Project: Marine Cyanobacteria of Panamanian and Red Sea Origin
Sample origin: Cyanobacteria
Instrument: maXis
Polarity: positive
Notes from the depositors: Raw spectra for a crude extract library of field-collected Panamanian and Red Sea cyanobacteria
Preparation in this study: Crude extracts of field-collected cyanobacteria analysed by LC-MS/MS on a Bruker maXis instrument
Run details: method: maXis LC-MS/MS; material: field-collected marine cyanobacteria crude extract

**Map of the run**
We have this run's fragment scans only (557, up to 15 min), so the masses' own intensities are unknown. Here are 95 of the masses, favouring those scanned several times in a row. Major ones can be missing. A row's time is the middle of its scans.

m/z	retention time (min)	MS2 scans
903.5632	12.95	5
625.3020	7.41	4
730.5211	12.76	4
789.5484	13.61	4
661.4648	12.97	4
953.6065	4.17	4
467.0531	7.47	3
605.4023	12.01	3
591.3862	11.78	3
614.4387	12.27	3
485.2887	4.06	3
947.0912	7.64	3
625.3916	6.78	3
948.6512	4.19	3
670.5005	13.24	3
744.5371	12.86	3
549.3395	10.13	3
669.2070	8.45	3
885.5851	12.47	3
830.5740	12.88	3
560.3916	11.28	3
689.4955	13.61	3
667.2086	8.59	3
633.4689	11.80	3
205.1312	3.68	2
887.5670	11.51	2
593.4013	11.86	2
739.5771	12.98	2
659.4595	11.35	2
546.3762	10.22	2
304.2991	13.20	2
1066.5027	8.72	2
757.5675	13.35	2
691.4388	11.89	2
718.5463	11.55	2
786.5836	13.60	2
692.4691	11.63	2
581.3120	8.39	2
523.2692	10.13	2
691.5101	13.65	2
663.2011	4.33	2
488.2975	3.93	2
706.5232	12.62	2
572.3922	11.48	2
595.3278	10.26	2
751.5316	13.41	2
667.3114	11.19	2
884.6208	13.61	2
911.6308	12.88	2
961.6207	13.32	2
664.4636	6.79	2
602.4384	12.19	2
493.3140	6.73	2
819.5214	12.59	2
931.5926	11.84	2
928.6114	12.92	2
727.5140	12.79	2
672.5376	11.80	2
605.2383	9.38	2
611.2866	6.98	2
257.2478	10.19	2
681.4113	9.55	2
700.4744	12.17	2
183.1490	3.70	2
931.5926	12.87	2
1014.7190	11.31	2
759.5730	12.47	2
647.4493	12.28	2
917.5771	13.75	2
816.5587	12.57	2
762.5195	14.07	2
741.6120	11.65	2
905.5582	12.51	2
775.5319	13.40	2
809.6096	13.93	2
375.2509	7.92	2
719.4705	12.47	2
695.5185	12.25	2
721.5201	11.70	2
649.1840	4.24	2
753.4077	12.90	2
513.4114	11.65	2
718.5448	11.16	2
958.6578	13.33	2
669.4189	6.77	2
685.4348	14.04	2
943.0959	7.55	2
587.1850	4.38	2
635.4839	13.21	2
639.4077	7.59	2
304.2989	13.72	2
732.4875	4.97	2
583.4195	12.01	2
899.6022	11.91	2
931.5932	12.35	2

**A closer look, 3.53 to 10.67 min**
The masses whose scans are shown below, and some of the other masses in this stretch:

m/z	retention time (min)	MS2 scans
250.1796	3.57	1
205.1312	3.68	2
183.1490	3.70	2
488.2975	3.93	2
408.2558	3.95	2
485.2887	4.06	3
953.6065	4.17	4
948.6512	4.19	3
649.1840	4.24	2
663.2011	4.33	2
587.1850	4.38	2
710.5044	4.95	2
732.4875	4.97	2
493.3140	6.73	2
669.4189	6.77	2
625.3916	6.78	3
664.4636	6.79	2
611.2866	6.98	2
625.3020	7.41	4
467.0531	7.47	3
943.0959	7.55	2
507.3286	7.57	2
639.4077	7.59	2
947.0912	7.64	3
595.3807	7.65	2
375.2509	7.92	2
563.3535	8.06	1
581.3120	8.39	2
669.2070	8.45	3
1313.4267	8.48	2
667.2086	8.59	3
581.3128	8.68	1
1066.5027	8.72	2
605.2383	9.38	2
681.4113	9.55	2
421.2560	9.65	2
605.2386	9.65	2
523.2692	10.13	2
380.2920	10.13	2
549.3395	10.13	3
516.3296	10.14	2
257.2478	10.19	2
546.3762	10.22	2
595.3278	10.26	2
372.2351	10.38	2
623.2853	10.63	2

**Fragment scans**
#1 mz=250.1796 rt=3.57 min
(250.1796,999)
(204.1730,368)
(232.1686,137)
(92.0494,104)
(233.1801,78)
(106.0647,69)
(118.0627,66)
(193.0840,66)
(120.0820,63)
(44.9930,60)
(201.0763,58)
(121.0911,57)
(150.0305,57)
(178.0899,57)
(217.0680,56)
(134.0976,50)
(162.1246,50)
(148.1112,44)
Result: Assigned product ions: 232.1686 C15H22NO+, 204.1730 C14H22N+. Composition C15H24NO2+; not identified further.

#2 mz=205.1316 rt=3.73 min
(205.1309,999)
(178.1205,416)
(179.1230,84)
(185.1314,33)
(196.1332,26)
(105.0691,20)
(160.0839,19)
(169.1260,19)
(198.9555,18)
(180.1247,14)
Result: Composition C10H18N2NaO+; not identified further.

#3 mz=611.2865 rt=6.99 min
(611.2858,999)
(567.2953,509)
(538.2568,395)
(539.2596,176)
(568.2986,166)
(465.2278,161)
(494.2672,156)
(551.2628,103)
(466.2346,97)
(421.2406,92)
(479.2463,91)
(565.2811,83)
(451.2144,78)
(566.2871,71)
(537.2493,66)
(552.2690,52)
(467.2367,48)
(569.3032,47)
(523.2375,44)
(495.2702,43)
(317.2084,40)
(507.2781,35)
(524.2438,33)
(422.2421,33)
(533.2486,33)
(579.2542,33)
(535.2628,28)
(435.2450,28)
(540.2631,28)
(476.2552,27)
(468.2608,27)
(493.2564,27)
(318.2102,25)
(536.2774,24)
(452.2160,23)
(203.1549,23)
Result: Fragment formulas: 567.2953 C34H39N4O4+, 551.2628 C33H35N4O4+, 538.2568 C34H36NO5+. Likely formula C35H38N4O6 ([M+H]+, ion C35H39N4O6+).

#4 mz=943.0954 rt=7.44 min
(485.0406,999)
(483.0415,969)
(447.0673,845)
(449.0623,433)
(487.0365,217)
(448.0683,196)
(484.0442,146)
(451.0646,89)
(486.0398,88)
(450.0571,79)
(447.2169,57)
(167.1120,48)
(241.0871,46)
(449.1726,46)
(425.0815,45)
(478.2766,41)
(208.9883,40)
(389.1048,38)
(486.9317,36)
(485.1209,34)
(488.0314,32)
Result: Best ion formula, uncertain: C40H46Cl6N4NaO4S2+.

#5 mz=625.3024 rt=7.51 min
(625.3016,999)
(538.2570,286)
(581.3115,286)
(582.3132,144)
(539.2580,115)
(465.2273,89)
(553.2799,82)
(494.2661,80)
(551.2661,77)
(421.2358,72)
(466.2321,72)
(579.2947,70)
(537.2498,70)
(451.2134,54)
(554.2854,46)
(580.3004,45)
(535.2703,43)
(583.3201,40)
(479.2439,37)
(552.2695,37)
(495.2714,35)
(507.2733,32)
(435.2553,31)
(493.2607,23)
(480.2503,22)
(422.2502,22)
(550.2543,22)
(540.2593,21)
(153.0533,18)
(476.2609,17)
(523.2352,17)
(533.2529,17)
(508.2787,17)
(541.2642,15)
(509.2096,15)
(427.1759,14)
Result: Likely formula C36H40N4O6 ([M+H]+, ion C36H41N4O6+).

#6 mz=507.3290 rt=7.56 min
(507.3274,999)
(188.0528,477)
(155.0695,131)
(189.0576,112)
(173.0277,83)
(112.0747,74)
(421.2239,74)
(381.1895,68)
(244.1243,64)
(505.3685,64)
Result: Composition C29H47O7+; not identified further. A better scan would help confirm this.

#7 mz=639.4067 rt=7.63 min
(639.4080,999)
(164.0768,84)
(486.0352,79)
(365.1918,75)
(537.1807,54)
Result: Best ion formula, uncertain: C33H60NaO10+. This ion alone may not settle the call.

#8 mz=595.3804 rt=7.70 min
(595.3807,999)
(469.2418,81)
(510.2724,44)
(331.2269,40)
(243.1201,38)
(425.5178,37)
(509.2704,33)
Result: [M+Na]+ of C31H56O9; best candidate, uncertain: CCCCCCCCCc1ccc(OCCOCCOCCOCCOCCOCCOCCOCCO)cc1. This ion alone may not settle the call.

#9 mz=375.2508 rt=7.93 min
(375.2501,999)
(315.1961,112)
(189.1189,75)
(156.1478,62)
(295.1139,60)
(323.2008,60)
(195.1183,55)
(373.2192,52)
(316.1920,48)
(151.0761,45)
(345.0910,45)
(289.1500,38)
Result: Best ion formula, uncertain: C23H35O4+. A better scan would help confirm this.

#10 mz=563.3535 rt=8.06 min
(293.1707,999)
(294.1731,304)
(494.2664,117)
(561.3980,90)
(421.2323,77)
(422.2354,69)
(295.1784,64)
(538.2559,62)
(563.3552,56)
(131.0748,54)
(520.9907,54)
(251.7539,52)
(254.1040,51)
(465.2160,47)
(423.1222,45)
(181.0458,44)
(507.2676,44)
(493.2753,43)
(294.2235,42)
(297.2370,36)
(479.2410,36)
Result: Fragment formulas: 493.2753 C25H42NaO8+, 293.1707 C15H26NaO4+, 181.0458 C7H10NaO4+. Composition C30H52NaO8+; not identified further.

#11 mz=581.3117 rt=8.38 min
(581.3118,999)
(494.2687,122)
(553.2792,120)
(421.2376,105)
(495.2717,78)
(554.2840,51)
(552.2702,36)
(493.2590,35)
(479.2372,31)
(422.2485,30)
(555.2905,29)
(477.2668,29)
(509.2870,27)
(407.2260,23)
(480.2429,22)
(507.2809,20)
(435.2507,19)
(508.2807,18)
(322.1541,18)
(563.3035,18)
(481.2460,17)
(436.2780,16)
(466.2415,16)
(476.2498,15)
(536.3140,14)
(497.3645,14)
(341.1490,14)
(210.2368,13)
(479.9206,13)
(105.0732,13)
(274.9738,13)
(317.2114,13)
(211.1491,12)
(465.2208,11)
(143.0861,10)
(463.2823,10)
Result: Peaks explained: 553.2792 C33H37N4O4+, 494.2687 C33H36NO3+. Likely formula C35H40N4O4 ([M+H]+, ion C35H41N4O4+).

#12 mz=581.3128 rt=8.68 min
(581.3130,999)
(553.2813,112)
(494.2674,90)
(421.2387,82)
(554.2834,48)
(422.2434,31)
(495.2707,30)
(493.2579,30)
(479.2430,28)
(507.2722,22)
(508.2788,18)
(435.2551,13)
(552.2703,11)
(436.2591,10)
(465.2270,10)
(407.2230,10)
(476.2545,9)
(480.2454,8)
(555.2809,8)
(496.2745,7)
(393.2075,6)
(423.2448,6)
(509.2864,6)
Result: Likely formula C35H40N4O4 ([M+H]+, ion C35H41N4O4+).

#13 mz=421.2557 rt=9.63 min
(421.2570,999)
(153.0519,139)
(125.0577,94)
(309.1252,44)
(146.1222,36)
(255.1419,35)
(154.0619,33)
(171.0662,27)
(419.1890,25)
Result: Best ion formula, uncertain: C25H35F2O3+. A better scan would help confirm this.

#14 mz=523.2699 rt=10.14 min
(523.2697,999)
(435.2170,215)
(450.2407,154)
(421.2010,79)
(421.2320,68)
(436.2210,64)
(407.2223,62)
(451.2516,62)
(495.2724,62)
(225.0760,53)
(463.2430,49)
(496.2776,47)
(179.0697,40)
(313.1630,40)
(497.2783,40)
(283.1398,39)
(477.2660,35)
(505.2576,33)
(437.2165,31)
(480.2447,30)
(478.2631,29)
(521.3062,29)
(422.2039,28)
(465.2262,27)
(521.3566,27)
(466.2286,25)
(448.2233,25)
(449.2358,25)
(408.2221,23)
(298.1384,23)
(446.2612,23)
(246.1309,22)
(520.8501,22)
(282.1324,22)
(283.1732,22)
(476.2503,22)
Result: Fragments: 450.2407 C31H32NO2+, 435.2170 C28H27N4O+, 421.2320 C29H29N2O+, 421.2010 C27H25N4O+. Likely formula C32H34N4O3 ([M+H]+, ion C32H35N4O3+).

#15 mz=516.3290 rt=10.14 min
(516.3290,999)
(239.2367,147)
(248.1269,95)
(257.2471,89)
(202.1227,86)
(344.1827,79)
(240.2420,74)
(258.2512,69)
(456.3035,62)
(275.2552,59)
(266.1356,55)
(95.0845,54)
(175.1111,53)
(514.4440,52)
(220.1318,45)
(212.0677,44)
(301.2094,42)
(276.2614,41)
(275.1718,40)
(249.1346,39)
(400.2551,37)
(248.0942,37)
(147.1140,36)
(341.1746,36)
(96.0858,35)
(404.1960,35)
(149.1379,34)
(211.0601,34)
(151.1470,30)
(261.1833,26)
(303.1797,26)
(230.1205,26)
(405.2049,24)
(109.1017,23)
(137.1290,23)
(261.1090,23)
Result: Likely formula C28H47NO6 ([M+Na]+, ion C28H47NNaO6+). A better scan would help confirm this.

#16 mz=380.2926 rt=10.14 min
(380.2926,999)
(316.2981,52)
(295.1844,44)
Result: Best ion formula, uncertain: C24H39NNaO+. This ion alone may not settle the call.

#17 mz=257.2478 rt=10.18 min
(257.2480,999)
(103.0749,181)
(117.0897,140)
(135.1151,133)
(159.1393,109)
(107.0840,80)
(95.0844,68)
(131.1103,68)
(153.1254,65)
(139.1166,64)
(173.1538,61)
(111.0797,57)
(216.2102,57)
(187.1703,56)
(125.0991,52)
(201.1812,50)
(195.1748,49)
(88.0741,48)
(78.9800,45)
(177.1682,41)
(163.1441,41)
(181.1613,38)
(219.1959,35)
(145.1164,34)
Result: Assigned ions: 117.0897 C6H13O2+, 103.0749 C5H11O2+. Best ion formula, uncertain: C16H33O2+.
Candidates for C16H32O2 [M+H]+, with the chance of each: Methyl pentadecanoate, CCCCCCCCCCCCCCC(=O)OC 0.17; other 0.83

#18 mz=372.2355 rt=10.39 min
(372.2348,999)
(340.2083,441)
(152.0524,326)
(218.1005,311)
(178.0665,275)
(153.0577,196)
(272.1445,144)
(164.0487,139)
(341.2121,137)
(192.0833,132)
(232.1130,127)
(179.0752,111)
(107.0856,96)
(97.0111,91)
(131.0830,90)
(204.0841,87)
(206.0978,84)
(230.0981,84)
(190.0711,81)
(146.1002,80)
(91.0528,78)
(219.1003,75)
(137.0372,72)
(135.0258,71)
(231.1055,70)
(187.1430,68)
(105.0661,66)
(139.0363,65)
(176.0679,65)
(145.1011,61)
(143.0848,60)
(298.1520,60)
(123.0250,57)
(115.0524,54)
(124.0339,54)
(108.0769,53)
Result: Peaks explained: 340.2083 C22H30NS+, 152.0524 C8H10NS+. Likely formula C23H33NOS ([M+H]+, ion C23H34NOS+). Likely class: Azoles.
Candidates for C23H33NOS [M+H]+, with the chance of each: C=CCC(CCC(C)=CC=CCCC=Cc1csc(C2CC2C)n1)OC 0.44; C=CCC(CCC(C)=CC=CCCC=Cc1nc(C2CC2C)cs1)OC 0.10; other 0.46

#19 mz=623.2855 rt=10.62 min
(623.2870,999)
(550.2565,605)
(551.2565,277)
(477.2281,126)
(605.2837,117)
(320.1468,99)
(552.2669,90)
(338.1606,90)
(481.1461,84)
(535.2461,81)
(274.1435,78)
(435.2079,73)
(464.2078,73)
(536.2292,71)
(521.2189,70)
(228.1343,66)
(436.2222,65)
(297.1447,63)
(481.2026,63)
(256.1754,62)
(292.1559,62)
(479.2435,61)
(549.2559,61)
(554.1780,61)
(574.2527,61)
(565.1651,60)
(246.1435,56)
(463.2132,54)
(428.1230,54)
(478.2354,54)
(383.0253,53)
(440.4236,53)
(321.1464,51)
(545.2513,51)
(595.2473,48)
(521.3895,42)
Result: Likely formula C36H38N4O6 ([M+H]+, ion C36H39N4O6+). A better scan would help confirm this.

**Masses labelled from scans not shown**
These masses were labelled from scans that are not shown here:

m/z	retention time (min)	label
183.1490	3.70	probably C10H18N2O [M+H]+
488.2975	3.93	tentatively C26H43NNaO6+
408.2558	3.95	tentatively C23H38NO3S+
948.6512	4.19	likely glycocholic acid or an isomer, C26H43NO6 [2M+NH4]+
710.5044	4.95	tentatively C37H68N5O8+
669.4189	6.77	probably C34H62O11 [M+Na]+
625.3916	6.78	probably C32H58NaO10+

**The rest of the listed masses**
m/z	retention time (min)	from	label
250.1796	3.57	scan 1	C15H24NO2+
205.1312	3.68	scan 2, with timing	probably [M+Na]+ of the molecule that gives 183.1490 (C10H18N2O)
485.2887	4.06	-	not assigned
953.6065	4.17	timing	probably [2M+Na]+ of the molecule that gives 948.6512 (likely glycocholic acid or an isomer)
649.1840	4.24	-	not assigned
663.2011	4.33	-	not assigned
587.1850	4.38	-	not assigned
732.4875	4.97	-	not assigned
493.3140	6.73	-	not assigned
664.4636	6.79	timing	probably [M+NH4]+ of the molecule that gives 669.4189 (C34H62O11)
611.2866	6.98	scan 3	probably C35H38N4O6 [M+H]+
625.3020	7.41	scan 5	probably C36H40N4O6 [M+H]+
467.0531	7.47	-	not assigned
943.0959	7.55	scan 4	tentatively C40H46Cl6N4NaO4S2+
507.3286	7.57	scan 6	probably C29H47O7+
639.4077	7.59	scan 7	tentatively C33H60NaO10+
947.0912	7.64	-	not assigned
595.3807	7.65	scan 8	tentatively CCCCCCCCCc1ccc(OCCOCCOCCOCCOCCOCCOCCOCCO)cc1, C31H56O9 [M+Na]+, usually a lab contaminant
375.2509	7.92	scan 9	tentatively C23H35O4+
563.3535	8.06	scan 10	C30H52NaO8+
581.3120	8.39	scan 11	probably C35H40N4O4 [M+H]+
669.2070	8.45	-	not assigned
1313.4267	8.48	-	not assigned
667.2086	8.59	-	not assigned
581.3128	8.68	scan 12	probably C35H40N4O4 [M+H]+
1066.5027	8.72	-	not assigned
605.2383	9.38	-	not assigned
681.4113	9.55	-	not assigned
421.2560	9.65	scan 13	tentatively C25H35F2O3+
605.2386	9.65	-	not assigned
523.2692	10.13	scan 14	probably C32H34N4O3 [M+H]+
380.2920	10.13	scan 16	tentatively C24H39NNaO+
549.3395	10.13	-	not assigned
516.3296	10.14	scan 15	probably C28H47NO6 [M+Na]+
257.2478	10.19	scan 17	tentatively C16H33O2+
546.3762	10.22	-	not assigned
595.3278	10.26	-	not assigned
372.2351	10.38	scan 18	probably C23H33NOS [M+H]+
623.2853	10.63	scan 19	probably C36H38N4O6 [M+H]+

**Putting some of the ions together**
- At 3.70 min, 2 masses probably come from one molecule, C10H18N2O: 183.1490 [M+H]+ and 205.1312 [M+Na]+.
- At 4.19 min, 2 masses probably come from one molecule, likely glycocholic acid or an isomer (C26H43NO6): 948.6512 [2M+NH4]+ and 953.6065 [2M+Na]+.
- At 6.77 min, 2 masses probably come from one molecule, C34H62O11: 669.4189 [M+Na]+ and 664.4636 [M+NH4]+.